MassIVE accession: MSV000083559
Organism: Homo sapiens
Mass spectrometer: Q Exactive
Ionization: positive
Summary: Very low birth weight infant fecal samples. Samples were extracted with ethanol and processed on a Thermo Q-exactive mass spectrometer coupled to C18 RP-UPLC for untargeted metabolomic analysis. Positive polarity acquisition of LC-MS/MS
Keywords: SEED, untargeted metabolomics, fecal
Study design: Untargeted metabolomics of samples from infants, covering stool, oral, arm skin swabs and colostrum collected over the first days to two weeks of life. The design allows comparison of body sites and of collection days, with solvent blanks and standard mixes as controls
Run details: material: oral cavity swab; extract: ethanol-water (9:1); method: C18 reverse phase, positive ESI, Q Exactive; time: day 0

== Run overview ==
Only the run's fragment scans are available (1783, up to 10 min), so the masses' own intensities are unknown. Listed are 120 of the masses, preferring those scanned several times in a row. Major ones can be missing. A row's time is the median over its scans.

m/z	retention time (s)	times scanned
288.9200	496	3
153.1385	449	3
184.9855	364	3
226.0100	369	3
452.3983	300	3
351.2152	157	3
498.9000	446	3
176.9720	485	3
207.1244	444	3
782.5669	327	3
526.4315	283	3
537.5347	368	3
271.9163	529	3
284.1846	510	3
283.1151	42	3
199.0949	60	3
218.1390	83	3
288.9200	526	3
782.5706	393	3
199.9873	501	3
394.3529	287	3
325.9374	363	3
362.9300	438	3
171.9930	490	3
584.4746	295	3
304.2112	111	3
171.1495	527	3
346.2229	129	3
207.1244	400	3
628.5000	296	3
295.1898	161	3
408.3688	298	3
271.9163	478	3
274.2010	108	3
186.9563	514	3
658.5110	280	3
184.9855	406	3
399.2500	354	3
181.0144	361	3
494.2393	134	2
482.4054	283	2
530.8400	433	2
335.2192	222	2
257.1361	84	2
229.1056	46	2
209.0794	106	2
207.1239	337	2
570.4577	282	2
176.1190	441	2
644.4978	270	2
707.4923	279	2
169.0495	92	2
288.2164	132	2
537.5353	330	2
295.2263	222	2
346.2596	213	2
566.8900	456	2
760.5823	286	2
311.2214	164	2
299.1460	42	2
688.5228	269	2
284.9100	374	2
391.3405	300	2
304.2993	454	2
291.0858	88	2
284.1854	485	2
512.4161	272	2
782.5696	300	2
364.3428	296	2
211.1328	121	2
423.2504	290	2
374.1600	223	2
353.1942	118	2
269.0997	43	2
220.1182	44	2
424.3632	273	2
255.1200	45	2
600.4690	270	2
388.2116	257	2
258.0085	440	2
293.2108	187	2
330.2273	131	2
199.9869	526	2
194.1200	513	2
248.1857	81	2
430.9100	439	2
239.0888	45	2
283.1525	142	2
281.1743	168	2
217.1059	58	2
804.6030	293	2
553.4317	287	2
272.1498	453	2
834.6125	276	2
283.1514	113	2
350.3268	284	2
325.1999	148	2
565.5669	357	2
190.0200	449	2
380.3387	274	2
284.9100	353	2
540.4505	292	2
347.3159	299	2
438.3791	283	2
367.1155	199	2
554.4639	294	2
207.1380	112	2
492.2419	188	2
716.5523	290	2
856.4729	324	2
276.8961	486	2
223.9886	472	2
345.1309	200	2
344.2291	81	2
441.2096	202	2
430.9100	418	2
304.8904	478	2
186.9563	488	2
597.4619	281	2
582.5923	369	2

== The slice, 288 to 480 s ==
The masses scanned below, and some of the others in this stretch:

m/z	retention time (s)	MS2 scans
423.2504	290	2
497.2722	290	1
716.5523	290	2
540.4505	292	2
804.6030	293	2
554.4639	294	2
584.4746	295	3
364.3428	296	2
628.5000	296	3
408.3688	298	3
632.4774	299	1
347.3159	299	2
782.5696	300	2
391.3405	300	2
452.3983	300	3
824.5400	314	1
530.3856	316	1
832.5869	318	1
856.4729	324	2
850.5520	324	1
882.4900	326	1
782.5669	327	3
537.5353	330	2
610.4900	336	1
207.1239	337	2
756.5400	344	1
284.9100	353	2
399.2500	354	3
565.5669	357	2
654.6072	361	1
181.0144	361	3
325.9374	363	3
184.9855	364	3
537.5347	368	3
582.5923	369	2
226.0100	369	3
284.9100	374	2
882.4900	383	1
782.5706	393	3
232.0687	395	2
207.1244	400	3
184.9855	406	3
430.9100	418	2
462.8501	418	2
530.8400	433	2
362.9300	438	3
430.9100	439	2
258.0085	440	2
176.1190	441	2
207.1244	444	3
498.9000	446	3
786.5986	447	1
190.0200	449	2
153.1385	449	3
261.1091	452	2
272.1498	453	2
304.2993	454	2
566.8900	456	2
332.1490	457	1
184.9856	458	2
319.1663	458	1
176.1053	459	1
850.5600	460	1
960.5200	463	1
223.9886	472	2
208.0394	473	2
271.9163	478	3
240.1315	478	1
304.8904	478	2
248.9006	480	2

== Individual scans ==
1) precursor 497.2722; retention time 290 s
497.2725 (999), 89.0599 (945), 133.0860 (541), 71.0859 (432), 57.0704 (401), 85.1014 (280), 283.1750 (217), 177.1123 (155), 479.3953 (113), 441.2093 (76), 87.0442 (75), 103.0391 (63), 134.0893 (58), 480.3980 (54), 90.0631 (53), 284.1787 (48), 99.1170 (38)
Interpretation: Ion C24H42NaO9+, likely [M+Na]+ of C24H42O9; structure open.

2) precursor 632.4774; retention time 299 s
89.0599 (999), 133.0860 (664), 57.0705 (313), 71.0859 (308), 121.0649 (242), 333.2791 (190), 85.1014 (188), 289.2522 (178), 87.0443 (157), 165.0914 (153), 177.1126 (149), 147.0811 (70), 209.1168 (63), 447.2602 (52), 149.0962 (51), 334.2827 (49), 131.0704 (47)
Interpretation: Ion C34H66NO9+, likely [M+NH4]+ of C34H62O9; structure open.

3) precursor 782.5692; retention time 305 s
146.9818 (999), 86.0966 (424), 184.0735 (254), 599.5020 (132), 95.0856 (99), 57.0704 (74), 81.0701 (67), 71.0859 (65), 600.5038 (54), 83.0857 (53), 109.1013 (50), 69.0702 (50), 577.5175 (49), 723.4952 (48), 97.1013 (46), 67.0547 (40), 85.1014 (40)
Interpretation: Lipid PC 34:1 (C42H82NO8P, [M+Na]+); chains and positions are not fixed.

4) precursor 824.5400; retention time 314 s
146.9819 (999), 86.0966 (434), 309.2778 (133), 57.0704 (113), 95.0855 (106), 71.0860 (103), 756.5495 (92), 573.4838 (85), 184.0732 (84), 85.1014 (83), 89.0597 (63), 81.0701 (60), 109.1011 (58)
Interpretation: Low-mass fragments fit 95.0855 C7H11+, 86.0966 C5H12N+, 85.1014 C6H13+, 71.0860 C5H11+, 57.0704 C4H9+. No confident formula. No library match.

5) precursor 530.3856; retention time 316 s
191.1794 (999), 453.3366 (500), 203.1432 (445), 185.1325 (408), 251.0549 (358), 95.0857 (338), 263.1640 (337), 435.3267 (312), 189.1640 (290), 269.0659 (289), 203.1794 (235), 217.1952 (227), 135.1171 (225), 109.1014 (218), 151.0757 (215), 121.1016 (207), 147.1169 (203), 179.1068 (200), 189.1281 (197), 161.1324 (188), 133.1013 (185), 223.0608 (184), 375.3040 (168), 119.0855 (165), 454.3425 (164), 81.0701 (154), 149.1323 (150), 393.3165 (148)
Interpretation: Ion C32H52NO5+, likely [M+NH4]+ of C32H48O5; structure open.

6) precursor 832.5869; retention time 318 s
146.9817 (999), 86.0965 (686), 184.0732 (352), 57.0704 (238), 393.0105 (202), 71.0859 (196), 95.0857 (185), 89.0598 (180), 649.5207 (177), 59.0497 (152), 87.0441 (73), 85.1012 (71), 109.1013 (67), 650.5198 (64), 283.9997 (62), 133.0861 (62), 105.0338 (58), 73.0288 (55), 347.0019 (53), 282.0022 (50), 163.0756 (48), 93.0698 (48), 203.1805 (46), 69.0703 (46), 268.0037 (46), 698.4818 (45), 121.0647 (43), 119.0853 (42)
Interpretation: Ion C46H84NNaO8P+, likely [M+Na]+ of C46H84NO8P; structure open.

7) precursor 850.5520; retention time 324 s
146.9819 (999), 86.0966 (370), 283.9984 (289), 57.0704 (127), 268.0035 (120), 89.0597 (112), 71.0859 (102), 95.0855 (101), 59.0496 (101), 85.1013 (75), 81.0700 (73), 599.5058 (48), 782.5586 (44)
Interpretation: Low-mass fragments fit 95.0855 C7H11+, 89.0597 C4H9O2+, 86.0966 C5H12N+, 71.0859 C5H11+, 57.0704 C4H9+. No confident formula. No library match.

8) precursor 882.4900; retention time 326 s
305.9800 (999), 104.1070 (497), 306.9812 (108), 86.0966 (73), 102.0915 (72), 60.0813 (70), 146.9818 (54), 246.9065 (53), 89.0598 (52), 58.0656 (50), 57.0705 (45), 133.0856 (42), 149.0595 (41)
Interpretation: Low-mass fragments fit 104.1070 C5H14NO+, 102.0915 C5H12NO+, 89.0598 C4H9O2+, 86.0966 C5H12N+, 60.0813 C3H10N+. Often a marker: 104.1070 (choline); isomers are possible. No confident formula. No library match.

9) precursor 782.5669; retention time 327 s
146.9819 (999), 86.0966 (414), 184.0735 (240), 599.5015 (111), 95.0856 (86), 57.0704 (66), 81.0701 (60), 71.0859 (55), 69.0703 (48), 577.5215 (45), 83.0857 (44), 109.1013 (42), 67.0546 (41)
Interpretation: Lipid PC 34:1 (C42H82NO8P, [M+Na]+); chains and positions are not fixed.

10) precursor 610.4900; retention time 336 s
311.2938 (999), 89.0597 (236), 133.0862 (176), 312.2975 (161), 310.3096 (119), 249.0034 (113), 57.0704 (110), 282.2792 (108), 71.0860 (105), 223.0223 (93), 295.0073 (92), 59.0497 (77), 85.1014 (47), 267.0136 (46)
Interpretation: [M+NH4]+ of C32H64O9; a weak lead is CCCCCCCCCCCCCCCCCC(=O)OCCOCCOCCOCCOCCOCCOCCO or something close to it. This scan alone may not settle the call.

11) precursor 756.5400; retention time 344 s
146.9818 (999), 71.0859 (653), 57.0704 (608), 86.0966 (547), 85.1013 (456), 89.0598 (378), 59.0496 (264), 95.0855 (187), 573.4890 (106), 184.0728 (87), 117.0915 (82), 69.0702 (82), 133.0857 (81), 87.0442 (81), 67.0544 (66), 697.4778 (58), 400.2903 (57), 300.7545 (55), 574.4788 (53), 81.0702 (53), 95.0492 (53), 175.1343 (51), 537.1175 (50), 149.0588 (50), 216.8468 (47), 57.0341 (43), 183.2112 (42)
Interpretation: Low-mass fragments fit 89.0598 C4H9O2+, 86.0966 C5H12N+, 85.1013 C6H13+, 71.0859 C5H11+, 57.0704 C4H9+. Often a marker: 89.0598 (polyethylene glycol unit); isomers are possible. No confident formula. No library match.

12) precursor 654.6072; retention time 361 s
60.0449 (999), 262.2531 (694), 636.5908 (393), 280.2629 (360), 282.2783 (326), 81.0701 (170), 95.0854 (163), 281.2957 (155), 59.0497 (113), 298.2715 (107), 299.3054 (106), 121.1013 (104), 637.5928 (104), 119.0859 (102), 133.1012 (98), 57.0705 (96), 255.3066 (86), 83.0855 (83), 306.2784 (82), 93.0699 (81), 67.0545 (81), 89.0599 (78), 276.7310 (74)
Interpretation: Ion C40H80NO5+, likely [M+H]+ of C40H79NO5; structure open.

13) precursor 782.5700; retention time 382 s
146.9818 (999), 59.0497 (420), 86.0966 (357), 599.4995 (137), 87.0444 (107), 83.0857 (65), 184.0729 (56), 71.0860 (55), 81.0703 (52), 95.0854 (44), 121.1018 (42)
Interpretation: Likely the lipid PC 34:1 (C42H82NO8P, [M+Na]+).

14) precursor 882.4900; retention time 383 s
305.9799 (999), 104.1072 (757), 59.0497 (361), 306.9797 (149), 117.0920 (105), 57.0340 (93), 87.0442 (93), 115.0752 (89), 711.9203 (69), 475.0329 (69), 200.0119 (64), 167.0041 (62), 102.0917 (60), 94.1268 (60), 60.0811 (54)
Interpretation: Low-mass fragments fit 104.1072 C5H14NO+, 102.0917 C5H12NO+, 87.0442 C4H7O2+, 59.0497 C3H7O+, 57.0340 C3H5O+. Often a marker: 104.1072 (choline); isomers are possible. No confident formula. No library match.

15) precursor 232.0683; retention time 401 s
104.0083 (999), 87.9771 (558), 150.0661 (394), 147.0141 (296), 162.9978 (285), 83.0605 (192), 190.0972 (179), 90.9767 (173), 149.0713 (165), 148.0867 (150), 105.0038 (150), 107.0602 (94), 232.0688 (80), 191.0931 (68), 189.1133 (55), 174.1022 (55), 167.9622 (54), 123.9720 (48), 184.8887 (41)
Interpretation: Low-mass fragments fit 148.0867 C8H10N3+, 107.0602 C6H7N2+, 83.0605 C4H7N2+. No confident formula. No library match.

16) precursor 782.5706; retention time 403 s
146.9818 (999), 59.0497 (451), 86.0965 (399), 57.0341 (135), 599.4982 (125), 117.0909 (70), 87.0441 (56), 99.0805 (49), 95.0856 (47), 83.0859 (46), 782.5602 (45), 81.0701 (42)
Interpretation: Peaks explained: 146.9818 C2H5NaO4P+, 95.0856 C7H11+, 86.0965 C5H12N+. [M+Na]+ of C42H82NO8P. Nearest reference: PC 34:1; the fit is partial.

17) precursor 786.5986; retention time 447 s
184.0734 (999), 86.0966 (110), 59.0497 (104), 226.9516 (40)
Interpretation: [M+H]+ of PC 36:2, C44H84NO8P (rule-based lipid annotation). Sum composition; the individual chains are not resolved.

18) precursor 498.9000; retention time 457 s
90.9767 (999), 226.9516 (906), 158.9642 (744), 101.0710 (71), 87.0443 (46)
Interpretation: Likely salt cluster ion.

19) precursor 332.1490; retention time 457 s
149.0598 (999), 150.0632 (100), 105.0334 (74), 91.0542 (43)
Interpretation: Fragments: 149.0598 C9H9O2+, 105.0334 C7H5O+, 91.0542 C7H7+. Likely Diethylene glycol dibenzoate, O=C(OCCOCCOC(=O)c1ccccc1)c1ccccc1 or a close isomer (C18H18O5, [M+NH4]+).
Possible structures for C18H18O5 [M+NH4]+ (probability): Diethylene glycol dibenzoate, O=C(OCCOCCOC(=O)c1ccccc1)c1ccccc1: 0.49; something else: 0.51

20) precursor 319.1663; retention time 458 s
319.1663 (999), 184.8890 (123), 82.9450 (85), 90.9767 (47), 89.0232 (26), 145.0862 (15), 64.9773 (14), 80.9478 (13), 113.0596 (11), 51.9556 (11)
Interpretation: Low-mass fragments fit 145.0862 C7H13O3+, 89.0232 C3H5O3+. No confident formula. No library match.

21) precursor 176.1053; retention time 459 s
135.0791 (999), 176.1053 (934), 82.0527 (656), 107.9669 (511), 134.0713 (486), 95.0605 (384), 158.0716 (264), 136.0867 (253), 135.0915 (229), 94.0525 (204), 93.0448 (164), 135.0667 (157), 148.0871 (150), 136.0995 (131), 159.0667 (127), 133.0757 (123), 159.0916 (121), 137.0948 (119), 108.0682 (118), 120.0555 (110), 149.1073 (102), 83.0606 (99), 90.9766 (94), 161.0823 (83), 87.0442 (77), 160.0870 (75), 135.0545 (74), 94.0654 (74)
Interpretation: Low-mass fragments fit 148.0871 C8H10N3+, 136.0867 C7H10N3+, 135.0915 C8H11N2+, 135.0667 C6H7N4+, 134.0713 C7H8N3+. No confident formula. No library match.

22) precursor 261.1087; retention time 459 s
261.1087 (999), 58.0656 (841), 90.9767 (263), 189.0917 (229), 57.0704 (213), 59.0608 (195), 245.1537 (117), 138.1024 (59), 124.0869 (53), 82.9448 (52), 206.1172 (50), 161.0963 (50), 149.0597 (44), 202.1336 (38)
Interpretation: Likely inorganic or metal-containing ion. This scan alone may not settle the call.

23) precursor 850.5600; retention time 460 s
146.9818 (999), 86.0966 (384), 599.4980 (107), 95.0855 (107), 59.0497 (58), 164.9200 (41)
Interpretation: Low-mass fragments fit 95.0855 C7H11+, 86.0966 C5H12N+, 59.0497 C3H7O+. Often a marker: 86.0966 (leucine or isoleucine immonium); isomers are possible. No confident formula. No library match.

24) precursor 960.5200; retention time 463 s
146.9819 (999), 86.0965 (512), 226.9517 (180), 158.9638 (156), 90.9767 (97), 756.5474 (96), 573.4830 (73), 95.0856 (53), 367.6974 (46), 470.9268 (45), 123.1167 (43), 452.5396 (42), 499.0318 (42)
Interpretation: Low-mass fragments fit 95.0856 C7H11+, 86.0965 C5H12N+. Often a marker: 86.0965 (leucine or isoleucine immonium); isomers are possible. No confident formula. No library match.

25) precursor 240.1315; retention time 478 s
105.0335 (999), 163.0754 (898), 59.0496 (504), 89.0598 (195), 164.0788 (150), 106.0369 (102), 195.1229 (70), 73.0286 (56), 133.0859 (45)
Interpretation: Ion C13H19O4+, likely [M+H]+ of C13H18O4; structure open. The selected precursor is its M+1 isotope peak.

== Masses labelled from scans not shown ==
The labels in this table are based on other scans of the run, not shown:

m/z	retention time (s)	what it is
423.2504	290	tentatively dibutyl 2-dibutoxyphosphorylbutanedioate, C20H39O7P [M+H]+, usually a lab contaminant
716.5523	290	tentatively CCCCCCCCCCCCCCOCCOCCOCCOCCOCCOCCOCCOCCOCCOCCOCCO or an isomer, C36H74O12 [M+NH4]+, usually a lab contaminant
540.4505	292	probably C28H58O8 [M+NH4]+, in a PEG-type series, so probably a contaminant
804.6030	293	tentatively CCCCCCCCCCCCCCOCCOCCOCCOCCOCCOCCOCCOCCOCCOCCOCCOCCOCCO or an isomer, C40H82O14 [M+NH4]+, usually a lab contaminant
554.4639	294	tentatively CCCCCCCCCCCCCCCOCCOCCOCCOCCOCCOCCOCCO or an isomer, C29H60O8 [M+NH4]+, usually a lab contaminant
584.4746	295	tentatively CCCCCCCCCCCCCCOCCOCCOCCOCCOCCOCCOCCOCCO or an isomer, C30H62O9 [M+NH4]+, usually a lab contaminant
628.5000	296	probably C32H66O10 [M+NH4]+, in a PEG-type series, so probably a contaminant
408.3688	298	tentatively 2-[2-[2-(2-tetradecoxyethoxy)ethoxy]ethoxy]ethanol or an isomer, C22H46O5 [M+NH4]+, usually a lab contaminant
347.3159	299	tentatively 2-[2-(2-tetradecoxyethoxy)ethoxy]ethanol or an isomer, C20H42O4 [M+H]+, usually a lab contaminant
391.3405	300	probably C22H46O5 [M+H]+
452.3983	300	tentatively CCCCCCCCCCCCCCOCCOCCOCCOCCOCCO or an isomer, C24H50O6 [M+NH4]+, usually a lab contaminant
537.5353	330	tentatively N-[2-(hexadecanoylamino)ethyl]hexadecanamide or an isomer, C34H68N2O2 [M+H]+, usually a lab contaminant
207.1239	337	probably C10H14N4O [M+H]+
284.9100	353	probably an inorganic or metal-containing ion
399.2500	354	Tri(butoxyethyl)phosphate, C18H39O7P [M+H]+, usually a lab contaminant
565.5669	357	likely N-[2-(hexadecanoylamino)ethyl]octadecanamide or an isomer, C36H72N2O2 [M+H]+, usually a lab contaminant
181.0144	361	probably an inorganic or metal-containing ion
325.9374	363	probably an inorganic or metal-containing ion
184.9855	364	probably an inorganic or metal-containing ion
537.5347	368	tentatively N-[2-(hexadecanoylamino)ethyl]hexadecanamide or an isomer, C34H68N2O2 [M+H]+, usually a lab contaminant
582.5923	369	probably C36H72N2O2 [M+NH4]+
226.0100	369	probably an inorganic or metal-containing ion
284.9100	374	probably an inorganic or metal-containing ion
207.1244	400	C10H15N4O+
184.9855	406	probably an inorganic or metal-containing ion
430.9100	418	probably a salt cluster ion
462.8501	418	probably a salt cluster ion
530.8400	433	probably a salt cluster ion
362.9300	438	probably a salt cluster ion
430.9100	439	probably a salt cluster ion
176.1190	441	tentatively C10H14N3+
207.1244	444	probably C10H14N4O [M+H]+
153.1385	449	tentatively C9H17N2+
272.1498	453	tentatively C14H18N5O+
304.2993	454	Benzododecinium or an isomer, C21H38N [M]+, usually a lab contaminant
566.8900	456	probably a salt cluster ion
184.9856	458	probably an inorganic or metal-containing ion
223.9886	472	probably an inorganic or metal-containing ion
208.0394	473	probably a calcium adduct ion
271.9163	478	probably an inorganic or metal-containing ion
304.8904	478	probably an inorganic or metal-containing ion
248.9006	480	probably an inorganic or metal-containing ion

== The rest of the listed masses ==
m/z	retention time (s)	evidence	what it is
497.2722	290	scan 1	probably C24H42O9 [M+Na]+
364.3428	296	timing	probably [M+NH4]+ of the molecule that gives 347.3159 (tentatively 2-[2-(2-tetradecoxyethoxy)ethoxy]ethanol or an isomer), usually a lab contaminant
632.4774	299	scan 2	probably C34H62O9 [M+NH4]+
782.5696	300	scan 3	PC 34:1, C42H82NO8P [M+Na]+
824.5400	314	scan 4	not assigned
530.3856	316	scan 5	probably C32H48O5 [M+NH4]+
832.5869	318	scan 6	probably C46H84NO8P [M+Na]+
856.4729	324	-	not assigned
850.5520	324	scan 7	not assigned
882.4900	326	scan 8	not assigned
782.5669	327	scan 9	PC 34:1, C42H82NO8P [M+Na]+
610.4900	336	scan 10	tentatively CCCCCCCCCCCCCCCCCC(=O)OCCOCCOCCOCCOCCOCCOCCO or an isomer, C32H64O9 [M+NH4]+, usually a lab contaminant
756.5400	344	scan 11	not assigned
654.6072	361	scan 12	probably C40H79NO5 [M+H]+
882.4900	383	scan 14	not assigned
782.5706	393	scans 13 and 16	likely PC 34:1, C42H82NO8P [M+Na]+
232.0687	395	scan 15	not assigned
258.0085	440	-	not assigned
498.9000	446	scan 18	probably a salt cluster ion
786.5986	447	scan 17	PC 36:2, C44H84NO8P [M+H]+
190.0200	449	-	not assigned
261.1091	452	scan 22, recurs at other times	probably an inorganic or metal-containing ion (perhaps background, or a peak's tail)
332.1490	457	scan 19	likely Diethylene glycol dibenzoate or an isomer, C18H18O5 [M+NH4]+, usually a lab contaminant
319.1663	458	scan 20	not assigned
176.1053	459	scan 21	not assigned
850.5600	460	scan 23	not assigned
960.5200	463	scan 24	not assigned
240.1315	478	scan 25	perhaps an isotope peak of C13H19O4+

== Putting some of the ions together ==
- At 299 s, 2 masses probably come from one molecule, tentatively 2-[2-(2-tetradecoxyethoxy)ethoxy]ethanol or an isomer (C20H42O4), usually a lab contaminant: 347.3159 [M+H]+ and 364.3428 [M+NH4]+.